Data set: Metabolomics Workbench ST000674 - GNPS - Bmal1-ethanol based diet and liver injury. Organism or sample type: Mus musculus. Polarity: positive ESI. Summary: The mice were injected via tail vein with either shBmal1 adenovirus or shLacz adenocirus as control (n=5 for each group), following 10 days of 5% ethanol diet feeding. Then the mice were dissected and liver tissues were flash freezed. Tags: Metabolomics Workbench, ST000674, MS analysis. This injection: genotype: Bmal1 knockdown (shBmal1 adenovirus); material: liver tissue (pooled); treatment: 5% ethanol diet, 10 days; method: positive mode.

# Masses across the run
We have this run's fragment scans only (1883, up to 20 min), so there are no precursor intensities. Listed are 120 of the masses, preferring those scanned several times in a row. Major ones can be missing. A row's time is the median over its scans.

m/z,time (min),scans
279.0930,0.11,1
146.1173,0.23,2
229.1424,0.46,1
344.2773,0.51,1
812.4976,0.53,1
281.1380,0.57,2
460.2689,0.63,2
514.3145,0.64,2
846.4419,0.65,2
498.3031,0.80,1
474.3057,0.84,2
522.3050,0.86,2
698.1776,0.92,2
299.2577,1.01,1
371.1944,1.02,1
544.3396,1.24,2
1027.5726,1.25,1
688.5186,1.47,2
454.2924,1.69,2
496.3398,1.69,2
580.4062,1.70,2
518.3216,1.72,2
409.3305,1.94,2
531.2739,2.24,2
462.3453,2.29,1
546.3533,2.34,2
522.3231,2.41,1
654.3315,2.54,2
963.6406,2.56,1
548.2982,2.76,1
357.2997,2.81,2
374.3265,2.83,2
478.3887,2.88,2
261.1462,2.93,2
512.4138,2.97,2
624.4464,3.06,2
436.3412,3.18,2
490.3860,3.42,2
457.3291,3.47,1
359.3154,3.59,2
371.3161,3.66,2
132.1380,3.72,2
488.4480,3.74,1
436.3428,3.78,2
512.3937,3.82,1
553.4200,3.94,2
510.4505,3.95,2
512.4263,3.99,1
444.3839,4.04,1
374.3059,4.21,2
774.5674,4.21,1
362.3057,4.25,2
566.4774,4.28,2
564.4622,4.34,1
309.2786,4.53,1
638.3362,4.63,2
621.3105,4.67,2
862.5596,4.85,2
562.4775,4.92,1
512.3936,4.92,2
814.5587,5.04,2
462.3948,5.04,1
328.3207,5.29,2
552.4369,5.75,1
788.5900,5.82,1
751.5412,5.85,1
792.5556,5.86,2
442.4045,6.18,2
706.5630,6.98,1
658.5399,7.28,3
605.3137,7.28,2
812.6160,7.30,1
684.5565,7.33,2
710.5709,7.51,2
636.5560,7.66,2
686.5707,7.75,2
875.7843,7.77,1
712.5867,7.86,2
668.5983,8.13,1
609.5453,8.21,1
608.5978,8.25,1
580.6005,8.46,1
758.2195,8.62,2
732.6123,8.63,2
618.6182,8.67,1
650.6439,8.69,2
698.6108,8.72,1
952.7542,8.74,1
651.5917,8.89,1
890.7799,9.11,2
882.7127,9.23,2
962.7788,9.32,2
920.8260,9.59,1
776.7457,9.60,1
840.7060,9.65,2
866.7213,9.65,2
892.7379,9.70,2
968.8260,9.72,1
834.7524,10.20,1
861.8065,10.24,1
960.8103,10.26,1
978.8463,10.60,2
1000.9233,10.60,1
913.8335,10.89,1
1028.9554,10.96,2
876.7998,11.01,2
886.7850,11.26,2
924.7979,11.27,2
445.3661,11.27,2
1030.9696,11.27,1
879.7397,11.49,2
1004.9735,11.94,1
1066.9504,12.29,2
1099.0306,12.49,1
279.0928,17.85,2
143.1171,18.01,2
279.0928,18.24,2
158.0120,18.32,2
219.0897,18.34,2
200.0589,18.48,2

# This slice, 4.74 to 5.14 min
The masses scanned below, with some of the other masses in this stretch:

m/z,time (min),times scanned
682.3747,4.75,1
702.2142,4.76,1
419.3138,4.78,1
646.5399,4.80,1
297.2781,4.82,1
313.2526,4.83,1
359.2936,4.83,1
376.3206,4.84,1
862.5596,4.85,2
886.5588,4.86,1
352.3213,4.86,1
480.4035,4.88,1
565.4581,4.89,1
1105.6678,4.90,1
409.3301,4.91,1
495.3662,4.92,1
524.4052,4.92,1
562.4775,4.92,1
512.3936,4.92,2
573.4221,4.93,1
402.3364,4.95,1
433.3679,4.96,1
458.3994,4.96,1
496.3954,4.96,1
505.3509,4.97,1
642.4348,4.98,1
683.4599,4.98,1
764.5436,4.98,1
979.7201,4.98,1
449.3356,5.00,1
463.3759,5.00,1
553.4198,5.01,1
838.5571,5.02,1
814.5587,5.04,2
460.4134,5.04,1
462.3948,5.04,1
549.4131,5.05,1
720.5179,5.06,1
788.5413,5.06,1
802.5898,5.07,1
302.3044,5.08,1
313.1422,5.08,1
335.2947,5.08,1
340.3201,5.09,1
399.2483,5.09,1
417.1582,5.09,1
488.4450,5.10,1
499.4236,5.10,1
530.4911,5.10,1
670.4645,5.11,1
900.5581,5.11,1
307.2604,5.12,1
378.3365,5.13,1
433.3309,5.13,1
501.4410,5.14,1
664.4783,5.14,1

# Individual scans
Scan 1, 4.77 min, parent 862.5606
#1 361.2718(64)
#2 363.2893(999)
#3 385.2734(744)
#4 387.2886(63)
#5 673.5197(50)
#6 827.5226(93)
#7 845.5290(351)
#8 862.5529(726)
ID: Tentative: BMP 20:3_22:6 (C48H77O10P, [M+NH4]+). Chain lengths come from the fragments; sn-positions and double-bond positions are open. Belongs to bis(monoacylglycero)phosphate (or its isomer PG).
Peaks: 363.2893: C23H39O3+; 862.5529: C48H81NO10P+ (precursor)

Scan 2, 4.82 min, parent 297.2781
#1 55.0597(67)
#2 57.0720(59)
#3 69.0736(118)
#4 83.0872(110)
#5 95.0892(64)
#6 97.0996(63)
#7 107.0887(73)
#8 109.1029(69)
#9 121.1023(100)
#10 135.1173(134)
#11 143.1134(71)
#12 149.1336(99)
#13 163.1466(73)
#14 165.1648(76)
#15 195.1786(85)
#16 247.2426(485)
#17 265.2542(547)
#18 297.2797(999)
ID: Probably FA 18:1 methyl ester, C19H36O2, as [M+H]+. Estimated probability 0.76.
Peaks: 135.1173: C10H15+; 165.1648: C12H21+ (loss of C7H16O2); 247.2426: C18H31+; 265.2542: C18H33O+ (loss of CH4O); 297.2797: C19H37O2+ (precursor)

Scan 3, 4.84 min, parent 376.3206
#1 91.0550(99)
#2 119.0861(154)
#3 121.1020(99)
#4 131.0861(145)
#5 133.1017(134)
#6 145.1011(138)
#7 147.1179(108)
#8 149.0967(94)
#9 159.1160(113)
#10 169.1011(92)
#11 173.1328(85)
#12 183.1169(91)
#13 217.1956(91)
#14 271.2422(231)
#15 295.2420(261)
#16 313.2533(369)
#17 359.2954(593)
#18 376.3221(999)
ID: C24H42NO2+ fits the precursor's mass; [M+H]+ of C24H41NO2. Structure not assigned.
Peaks: 91.0550: C7H7+; 119.0861: C9H11+; 121.1020: C9H13+; 131.0861: C10H11+; 133.1017: C10H13+; 145.1011: C11H13+; 149.0967: C10H13O+; 159.1160: C12H15+; 169.1011: C13H13+; 173.1328: C13H17+; 183.1169: C14H15+; 217.1956: C16H25+ (loss of C8H17NO2); 271.2422: C20H31+ (loss of C4H11NO2); 295.2420: C22H31+; 313.2533: C22H33O+; 359.2954: C24H39O2+ (loss of NH3); 376.3221: C24H42NO2+ (precursor)

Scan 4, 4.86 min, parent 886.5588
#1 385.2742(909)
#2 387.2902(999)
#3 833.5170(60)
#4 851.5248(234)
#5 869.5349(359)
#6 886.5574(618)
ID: Likely formula C50H77O10P ([M+NH4]+, ion C50H81NO10P+). Estimated probability 0.98. Class: Glycerophospholipids.
Peaks: 385.2742: C25H37O3+; 387.2902: C25H39O3+; 851.5248: C50H76O9P+ (loss of H2O + NH3); 869.5349: C50H78O10P+ (loss of NH3); 886.5574: C50H81NO10P+ (precursor)

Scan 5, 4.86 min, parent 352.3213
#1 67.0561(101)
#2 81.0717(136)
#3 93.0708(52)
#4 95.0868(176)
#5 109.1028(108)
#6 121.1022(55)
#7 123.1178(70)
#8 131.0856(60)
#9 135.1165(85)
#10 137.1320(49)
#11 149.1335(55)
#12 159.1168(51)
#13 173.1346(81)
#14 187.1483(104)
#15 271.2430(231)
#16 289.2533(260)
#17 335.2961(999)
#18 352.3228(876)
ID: Ion formula C22H42NO2+; adduct and structure open. Estimated probability 0.94.
Peaks: 93.0708: C7H9+; 121.1022: C9H13+; 123.1178: C9H15+; 131.0856: C10H11+; 135.1165: C10H15+; 137.1320: C10H17+; 149.1335: C11H17+; 159.1168: C12H15+; 187.1483: C14H19+; 271.2430: C20H31+; 289.2533: C20H33O+; 335.2961: C22H39O2+ (loss of NH3); 352.3228: C22H42NO2+ (precursor)

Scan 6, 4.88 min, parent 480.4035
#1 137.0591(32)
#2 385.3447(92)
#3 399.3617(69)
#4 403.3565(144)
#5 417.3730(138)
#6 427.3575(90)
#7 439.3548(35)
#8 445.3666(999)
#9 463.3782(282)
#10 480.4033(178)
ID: Ion formula C29H54NO4+; adduct and structure open. Estimated probability 1.00.
Peaks: 385.3447: C27H45O+; 399.3617: C28H47O+; 403.3565: C27H47O2+ (loss of C2H7NO2); 417.3730: C28H49O2+ (loss of CH5NO2); 427.3575: C29H47O2+ (loss of 2 H2O + NH3); 445.3666: C29H49O3+ (loss of H2O + NH3); 463.3782: C29H51O4+ (loss of NH3); 480.4033: C29H54NO4+ (precursor)

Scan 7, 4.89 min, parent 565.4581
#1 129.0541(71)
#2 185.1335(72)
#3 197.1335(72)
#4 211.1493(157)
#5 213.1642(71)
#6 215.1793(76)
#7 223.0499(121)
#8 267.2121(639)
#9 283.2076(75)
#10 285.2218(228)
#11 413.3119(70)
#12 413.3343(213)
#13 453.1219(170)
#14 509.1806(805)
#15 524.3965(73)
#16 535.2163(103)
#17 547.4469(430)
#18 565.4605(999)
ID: Losses from the precursor: H2O to 547.4469. No formula scored well. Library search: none.

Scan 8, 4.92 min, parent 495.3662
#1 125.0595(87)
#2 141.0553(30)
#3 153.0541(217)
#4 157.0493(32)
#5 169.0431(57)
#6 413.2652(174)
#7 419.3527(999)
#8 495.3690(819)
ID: Best ion formula, uncertain: C29H51O6+. This ion alone may not settle the call. Estimated probability 0.78.
Peaks: 125.0595: C7H9O2+; 153.0541: C8H9O3+; 419.3527: C27H47O3+ (loss of C2H4O3); 495.3690: C29H51O6+ (precursor)

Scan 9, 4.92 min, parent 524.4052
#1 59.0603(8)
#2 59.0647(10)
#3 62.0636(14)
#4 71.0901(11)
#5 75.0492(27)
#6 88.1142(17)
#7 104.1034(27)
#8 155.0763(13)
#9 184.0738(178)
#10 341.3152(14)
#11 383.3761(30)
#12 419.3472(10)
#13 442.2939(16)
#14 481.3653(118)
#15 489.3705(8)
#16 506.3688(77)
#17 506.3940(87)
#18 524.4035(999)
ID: Losses from the precursor: H2O to 506.3940. Formula candidates: C29H54N3O5+ 0.61. The first would be C29H53N3O5 as [M+H]+. Assuming C29H54N3O5+: peaks explained: 506.3940 C29H52N3O4+, 489.3705 C29H49N2O4+, 481.3653 C27H49N2O5+, 419.3472 C22H47N2O5+, 341.3152 C20H41N2O2+, 59.0603 C2H7N2+. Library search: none.

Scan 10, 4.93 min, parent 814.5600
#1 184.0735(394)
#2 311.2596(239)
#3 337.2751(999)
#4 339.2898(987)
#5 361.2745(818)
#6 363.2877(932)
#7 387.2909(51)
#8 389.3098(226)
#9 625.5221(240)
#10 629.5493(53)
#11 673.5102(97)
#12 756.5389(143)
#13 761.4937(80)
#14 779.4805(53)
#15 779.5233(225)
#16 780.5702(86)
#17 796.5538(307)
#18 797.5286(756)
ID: Ion formula C44H81NO10P+; adduct and structure open. Estimated probability 0.92. Class: Glycerophospholipids.
Peaks: 184.0735: C5H15NO4P+; 311.2596: C19H35O3+; 337.2751: C21H37O3+; 339.2898: C21H39O3+; 361.2745: C23H37O3+; 363.2877: C23H39O3+; 387.2909: C25H39O3+; 389.3098: C28H39N+•; 625.5221: C41H69O4+; 629.5493: C41H73O4+ (loss of C3H8NO6P); 779.5233: C44H76O9P+ (loss of H2O + NH3); 797.5286: C44H78O10P+ (loss of NH3)

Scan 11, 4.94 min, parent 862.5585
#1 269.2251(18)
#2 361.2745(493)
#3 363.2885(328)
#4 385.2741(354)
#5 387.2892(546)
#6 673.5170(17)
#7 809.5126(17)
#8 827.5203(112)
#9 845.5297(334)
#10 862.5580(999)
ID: Likely formula C48H77O10P ([M+NH4]+, ion C48H81NO10P+). Estimated probability 0.98. Class: Glycerophospholipids.
Peaks: 361.2745: C23H37O3+; 363.2885: C23H39O3+; 385.2741: C25H37O3+; 387.2892: C25H39O3+; 827.5203: C48H76O9P+ (loss of H2O + NH3); 845.5297: C48H78O10P+ (loss of NH3); 862.5580: C48H81NO10P+ (precursor)

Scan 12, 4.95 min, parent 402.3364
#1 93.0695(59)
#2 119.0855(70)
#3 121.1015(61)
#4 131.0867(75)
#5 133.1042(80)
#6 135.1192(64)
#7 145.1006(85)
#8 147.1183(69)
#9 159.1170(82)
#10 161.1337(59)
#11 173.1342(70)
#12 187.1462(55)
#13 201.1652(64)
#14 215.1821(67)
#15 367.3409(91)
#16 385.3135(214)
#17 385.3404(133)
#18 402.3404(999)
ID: Fragments with one fitting formula: 159.1170 C12H15+, 145.1006 C11H13+, 121.1015 C9H13+, 119.0855 C9H11+, 93.0695 C7H9+. No formula scored well. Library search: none.

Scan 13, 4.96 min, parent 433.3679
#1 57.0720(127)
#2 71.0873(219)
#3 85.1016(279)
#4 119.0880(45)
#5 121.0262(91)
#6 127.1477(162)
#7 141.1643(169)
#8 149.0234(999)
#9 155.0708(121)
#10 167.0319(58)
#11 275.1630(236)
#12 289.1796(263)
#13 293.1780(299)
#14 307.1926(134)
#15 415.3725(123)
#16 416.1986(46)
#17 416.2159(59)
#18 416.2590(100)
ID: Best ion formula, uncertain: C28H49O3+.

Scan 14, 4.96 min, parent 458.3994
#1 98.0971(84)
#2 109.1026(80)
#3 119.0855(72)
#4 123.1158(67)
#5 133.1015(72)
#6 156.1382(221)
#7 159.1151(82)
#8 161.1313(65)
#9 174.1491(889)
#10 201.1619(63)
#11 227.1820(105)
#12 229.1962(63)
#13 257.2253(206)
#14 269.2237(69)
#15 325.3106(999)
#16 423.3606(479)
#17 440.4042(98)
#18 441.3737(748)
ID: Ion formula C30H52NO2+; adduct and structure open. Estimated probability 0.93.
Peaks: 98.0971: C6H12N+; 119.0855: C9H11+; 133.1015: C10H13+; 156.1382: C9H18NO+; 174.1491: C9H20NO2+; 229.1962: C17H25+; 257.2253: C19H29+; 325.3106: C21H41O2+ (loss of C9H11N); 423.3606: C30H47O+ (loss of H2O + NH3); 441.3737: C30H49O2+ (loss of NH3)

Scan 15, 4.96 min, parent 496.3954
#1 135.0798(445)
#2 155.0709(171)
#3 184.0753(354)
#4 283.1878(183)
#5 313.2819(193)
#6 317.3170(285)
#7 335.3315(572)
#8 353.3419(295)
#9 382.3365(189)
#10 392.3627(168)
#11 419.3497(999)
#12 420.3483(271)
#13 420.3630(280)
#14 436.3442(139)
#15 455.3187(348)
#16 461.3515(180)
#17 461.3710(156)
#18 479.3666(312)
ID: Fragments with one fitting formula: 155.0709 C8H11O3+. No formula scored well. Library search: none.

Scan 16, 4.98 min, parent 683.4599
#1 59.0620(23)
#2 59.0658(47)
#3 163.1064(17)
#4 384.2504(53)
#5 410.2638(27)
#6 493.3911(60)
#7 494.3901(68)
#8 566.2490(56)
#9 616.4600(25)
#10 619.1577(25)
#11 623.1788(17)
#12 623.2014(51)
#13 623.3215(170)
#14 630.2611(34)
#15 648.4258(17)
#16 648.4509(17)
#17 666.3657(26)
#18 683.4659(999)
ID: Losses from the precursor: H2O + NH3 to 648.4258. No formula scored well. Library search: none.

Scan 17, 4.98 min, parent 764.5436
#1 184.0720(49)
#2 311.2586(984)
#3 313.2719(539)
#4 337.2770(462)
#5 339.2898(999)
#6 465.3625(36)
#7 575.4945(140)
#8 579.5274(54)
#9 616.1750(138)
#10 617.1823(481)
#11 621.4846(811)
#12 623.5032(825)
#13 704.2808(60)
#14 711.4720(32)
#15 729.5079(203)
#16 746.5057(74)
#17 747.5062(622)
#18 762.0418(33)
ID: Ion formula C40H79NO10P+; adduct and structure open. Estimated probability 0.98. Class: Glycerophospholipids.
Peaks: 311.2586: C19H35O3+; 337.2770: C24H35N+•; 339.2898: C21H39O3+; 621.4846: C34H70O7P+ (loss of C6H9NO3); 623.5032: C34H72O7P+ (loss of C6H7NO3); 729.5079: C40H74O9P+ (loss of H2O + NH3)

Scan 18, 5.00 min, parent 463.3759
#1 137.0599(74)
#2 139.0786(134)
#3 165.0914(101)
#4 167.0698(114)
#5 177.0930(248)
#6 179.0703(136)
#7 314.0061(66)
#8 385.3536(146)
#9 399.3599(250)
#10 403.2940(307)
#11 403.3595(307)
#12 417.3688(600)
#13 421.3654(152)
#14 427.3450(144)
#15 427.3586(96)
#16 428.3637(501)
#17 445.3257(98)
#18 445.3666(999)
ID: Likely formula C29H50O4 ([M+H]+, ion C29H51O4+). A better scan would help confirm this. Estimated probability 0.82.
Peaks: 137.0599: C8H9O2+; 165.0914: C10H13O2+; 167.0698: C9H11O3+; 179.0703: C10H11O3+; 399.3599: C28H47O+ (loss of CH2O2 + H2O); 403.3595: C27H47O2+ (loss of C2H4O2); 421.3654: C27H49O3+ (loss of C2H2O); 427.3586: C29H47O2+ (loss of 2 H2O); 428.3637: C29H48O2+•; 445.3666: C29H49O3+ (loss of H2O)
Possible structures for C29H50O4 [M+H]+ (probability): CC1=C(C)C(=O)C2(CCC(C)(O)CCCC(C)CCCC(C)CCCC(C)C)OC2(C)C1=O (0.11); Alpha-Tocospiro A, CC(=O)C1(O)C(C)=C(C)C(=O)C12CCC(C)(CCCC(C)CCCC(C)CCCC(C)C)O2 (0.10); CC1=C(CCC(C)(O)CCCC(C)CCCC(C)CCCC(C)C)C(=O)C2(C)OC2(C)C1=O (0.10); CC(=O)C12OC(C)(CCCC(C)CCCC(C)CCCC(C)C)CCC1(O)C(=O)C(C)=C2C (0.05); CC1=C2CCC(C)(CCCC(C)CCCC(C)CCCC(C)C)OC23OC3(C)C(C)(O)C1=O (0.03); not listed (0.61)

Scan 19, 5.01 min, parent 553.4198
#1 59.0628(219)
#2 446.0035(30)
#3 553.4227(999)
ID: Ion formula C31H57N2O6+; adduct and structure open. This ion alone may not settle the call.

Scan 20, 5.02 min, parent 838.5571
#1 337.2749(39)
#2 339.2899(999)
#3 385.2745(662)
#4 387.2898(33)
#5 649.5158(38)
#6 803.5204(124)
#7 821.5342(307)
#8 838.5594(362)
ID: Best ion formula, uncertain: C46H81NO10P+.
Peaks: 339.2899: C21H39O3+; 385.2745: C25H37O3+; 803.5204: C46H76O9P+ (loss of H2O + NH3); 821.5342: C46H78O10P+ (loss of NH3); 838.5594: C46H81NO10P+ (precursor)

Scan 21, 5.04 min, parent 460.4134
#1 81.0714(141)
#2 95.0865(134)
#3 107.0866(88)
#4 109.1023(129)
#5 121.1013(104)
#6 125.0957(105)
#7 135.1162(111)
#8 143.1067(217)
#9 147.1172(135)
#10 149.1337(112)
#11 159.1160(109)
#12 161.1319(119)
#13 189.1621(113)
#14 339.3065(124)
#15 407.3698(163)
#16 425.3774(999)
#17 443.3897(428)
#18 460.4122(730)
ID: Ion formula C30H54NO2+; adduct and structure open. Estimated probability 1.00.
Peaks: 95.0865: C7H11+; 121.1013: C9H13+; 125.0957: C8H13O+; 135.1162: C10H15+; 143.1067: C8H15O2+; 147.1172: C11H15+; 159.1160: C12H15+; 161.1319: C12H17+; 407.3698: C30H47+ (loss of 2 H2O + NH3); 425.3774: C30H49O+ (loss of H2O + NH3); 443.3897: C30H51O2+ (loss of NH3); 460.4122: C30H54NO2+ (precursor)

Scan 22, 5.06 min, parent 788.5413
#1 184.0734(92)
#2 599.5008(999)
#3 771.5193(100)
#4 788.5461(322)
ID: [M+NH4]+ of PG 36:4, C42H75O10P (rule-based lipid annotation).
Peaks: 599.5008: C39H67O4+; 771.5193: C42H76O10P+ (loss of NH3); 788.5461: C42H79NO10P+ (precursor)

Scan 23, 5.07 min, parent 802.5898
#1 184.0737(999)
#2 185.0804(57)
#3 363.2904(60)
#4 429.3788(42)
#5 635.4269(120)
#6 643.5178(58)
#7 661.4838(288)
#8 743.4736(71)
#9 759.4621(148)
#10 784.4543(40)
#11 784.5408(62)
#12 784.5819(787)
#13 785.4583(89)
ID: Best ion formula, uncertain: C44H85NO9P+. Estimated probability 0.63.
Peaks: 184.0737: C5H15NO4P+; 185.0804: C9H13O4+; 363.2904: C23H39O3+; 635.4269: C33H64O9P+ (loss of C11H21N); 661.4838: C36H70O8P+ (loss of C8H15NO); 784.5819: C44H83NO8P+ (loss of H2O)

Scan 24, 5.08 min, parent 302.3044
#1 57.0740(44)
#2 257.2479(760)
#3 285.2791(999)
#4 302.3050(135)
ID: Ion formula C18H40NO2+; adduct and structure open. Estimated probability 1.00. Class: Fatty Acyls.
Peaks: 257.2479: C16H33O2+ (loss of C2H7N); 285.2791: C18H37O2+ (loss of NH3); 302.3050: C18H40NO2+ (precursor)

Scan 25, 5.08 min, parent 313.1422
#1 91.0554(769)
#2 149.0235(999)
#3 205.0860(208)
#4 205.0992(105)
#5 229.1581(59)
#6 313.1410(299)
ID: [M+H]+ of C19H20O4: Benzyl butyl phthalate, CCCCOC(=O)c1ccccc1C(=O)OCc1ccccc1, or an isomer much like it. Estimated probability 0.95. Class: Benzene and substituted derivatives.
Peaks: 149.0235: C8H5O3+ (loss of C11H16O); 205.0860: C12H13O3+ (loss of C7H8O); 229.1581: C16H21O+ (loss of C3O3); 313.1410: C19H21O4+ (precursor)
Possible structures for C19H20O4 [M+H]+ (probability): Benzyl butyl phthalate, CCCCOC(=O)c1ccccc1C(=O)OCc1ccccc1 (0.45); not listed (0.55)

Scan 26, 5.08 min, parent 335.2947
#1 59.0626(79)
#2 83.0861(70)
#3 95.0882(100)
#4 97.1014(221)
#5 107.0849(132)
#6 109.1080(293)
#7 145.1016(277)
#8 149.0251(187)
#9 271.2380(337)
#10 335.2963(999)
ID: Best ion formula, uncertain: C22H39O2+. A better scan would help confirm this.

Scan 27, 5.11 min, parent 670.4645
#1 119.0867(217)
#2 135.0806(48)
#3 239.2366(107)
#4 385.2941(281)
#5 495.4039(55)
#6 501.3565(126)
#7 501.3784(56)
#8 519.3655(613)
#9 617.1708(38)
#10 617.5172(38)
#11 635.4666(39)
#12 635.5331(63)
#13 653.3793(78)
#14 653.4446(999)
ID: Best ion formula, uncertain: C40H64NO7+. Estimated probability 0.62.
Peaks: 135.0806: C9H11O+; 239.2366: C16H31O+; 385.2941: C22H41O5+; 495.4039: C30H55O5+ (loss of C10H9NO2); 501.3565: C31H49O5+ (loss of C9H15NO2); 501.3784: C28H53O7+ (loss of C12H11N); 519.3655: C31H51O6+ (loss of C9H13NO); 653.4446: C40H61O7+ (loss of NH3)

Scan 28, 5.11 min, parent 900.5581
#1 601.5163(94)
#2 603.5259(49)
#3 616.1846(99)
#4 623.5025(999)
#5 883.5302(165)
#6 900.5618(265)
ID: Level 3: PI 38:6 | C47H79O13P | [M+NH4]+.
Peaks: 601.5163: C39H69O4+; 883.5302: C47H80O13P+ (loss of NH3); 900.5618: C47H83NO13P+ (precursor)

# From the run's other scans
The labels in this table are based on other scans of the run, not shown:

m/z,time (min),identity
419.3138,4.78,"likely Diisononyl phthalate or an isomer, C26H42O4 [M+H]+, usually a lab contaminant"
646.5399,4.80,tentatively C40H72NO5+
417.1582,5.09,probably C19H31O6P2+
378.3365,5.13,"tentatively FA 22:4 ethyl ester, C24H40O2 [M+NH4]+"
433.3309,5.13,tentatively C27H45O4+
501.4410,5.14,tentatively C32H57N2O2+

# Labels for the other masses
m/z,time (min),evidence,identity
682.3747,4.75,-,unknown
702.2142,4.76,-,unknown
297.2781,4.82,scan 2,"likely FA 18:1 methyl ester, C19H36O2 [M+H]+"
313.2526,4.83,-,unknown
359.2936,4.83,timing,probably [M+H-NH3]+ of the molecule that gives 376.3206 (C24H41NO2)
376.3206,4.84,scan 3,probably C24H41NO2 [M+H]+
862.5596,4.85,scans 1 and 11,"tentatively BMP 20:3_22:6 or an isomer, C48H77O10P [M+NH4]+"
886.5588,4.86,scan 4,probably C50H77O10P [M+NH4]+
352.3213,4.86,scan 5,C22H42NO2+
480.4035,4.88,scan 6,C29H54NO4+
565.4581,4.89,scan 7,unknown
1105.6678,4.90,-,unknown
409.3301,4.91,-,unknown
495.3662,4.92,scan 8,tentatively C29H51O6+
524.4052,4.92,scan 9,unknown
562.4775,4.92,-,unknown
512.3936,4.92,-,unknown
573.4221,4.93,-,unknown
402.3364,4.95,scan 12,unknown
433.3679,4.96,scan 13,tentatively C28H49O3+
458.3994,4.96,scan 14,C30H52NO2+
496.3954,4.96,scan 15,unknown
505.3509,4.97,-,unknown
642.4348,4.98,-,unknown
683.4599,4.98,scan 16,unknown
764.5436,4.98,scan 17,C40H79NO10P+
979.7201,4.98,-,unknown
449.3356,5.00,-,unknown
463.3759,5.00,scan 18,probably C29H50O4 [M+H]+
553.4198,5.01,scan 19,probably C31H57N2O6+
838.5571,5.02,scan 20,tentatively C46H81NO10P+
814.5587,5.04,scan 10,C44H81NO10P+
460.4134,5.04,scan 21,C30H54NO2+
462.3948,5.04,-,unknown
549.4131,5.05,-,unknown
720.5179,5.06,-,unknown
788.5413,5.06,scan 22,"PG 36:4 or its isomer BMP, C42H75O10P [M+NH4]+"
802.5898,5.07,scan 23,tentatively C44H85NO9P+
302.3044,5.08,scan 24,C18H40NO2+
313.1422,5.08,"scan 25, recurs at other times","Benzyl butyl phthalate or an isomer, C19H20O4 [M+H]+, usually a lab contaminant (perhaps background, or a peak's tail)"
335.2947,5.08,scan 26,tentatively C22H39O2+
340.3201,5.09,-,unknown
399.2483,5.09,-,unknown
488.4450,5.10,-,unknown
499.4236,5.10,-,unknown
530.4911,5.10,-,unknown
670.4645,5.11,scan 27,tentatively C40H64NO7+
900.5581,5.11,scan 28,"PI 38:6, C47H79O13P [M+NH4]+"
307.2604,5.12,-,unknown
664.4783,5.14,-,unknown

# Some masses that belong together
- At 4.84 min, 2 masses probably come from one molecule, C24H41NO2: 376.3206 [M+H]+ and 359.2936 [M+H-NH3]+.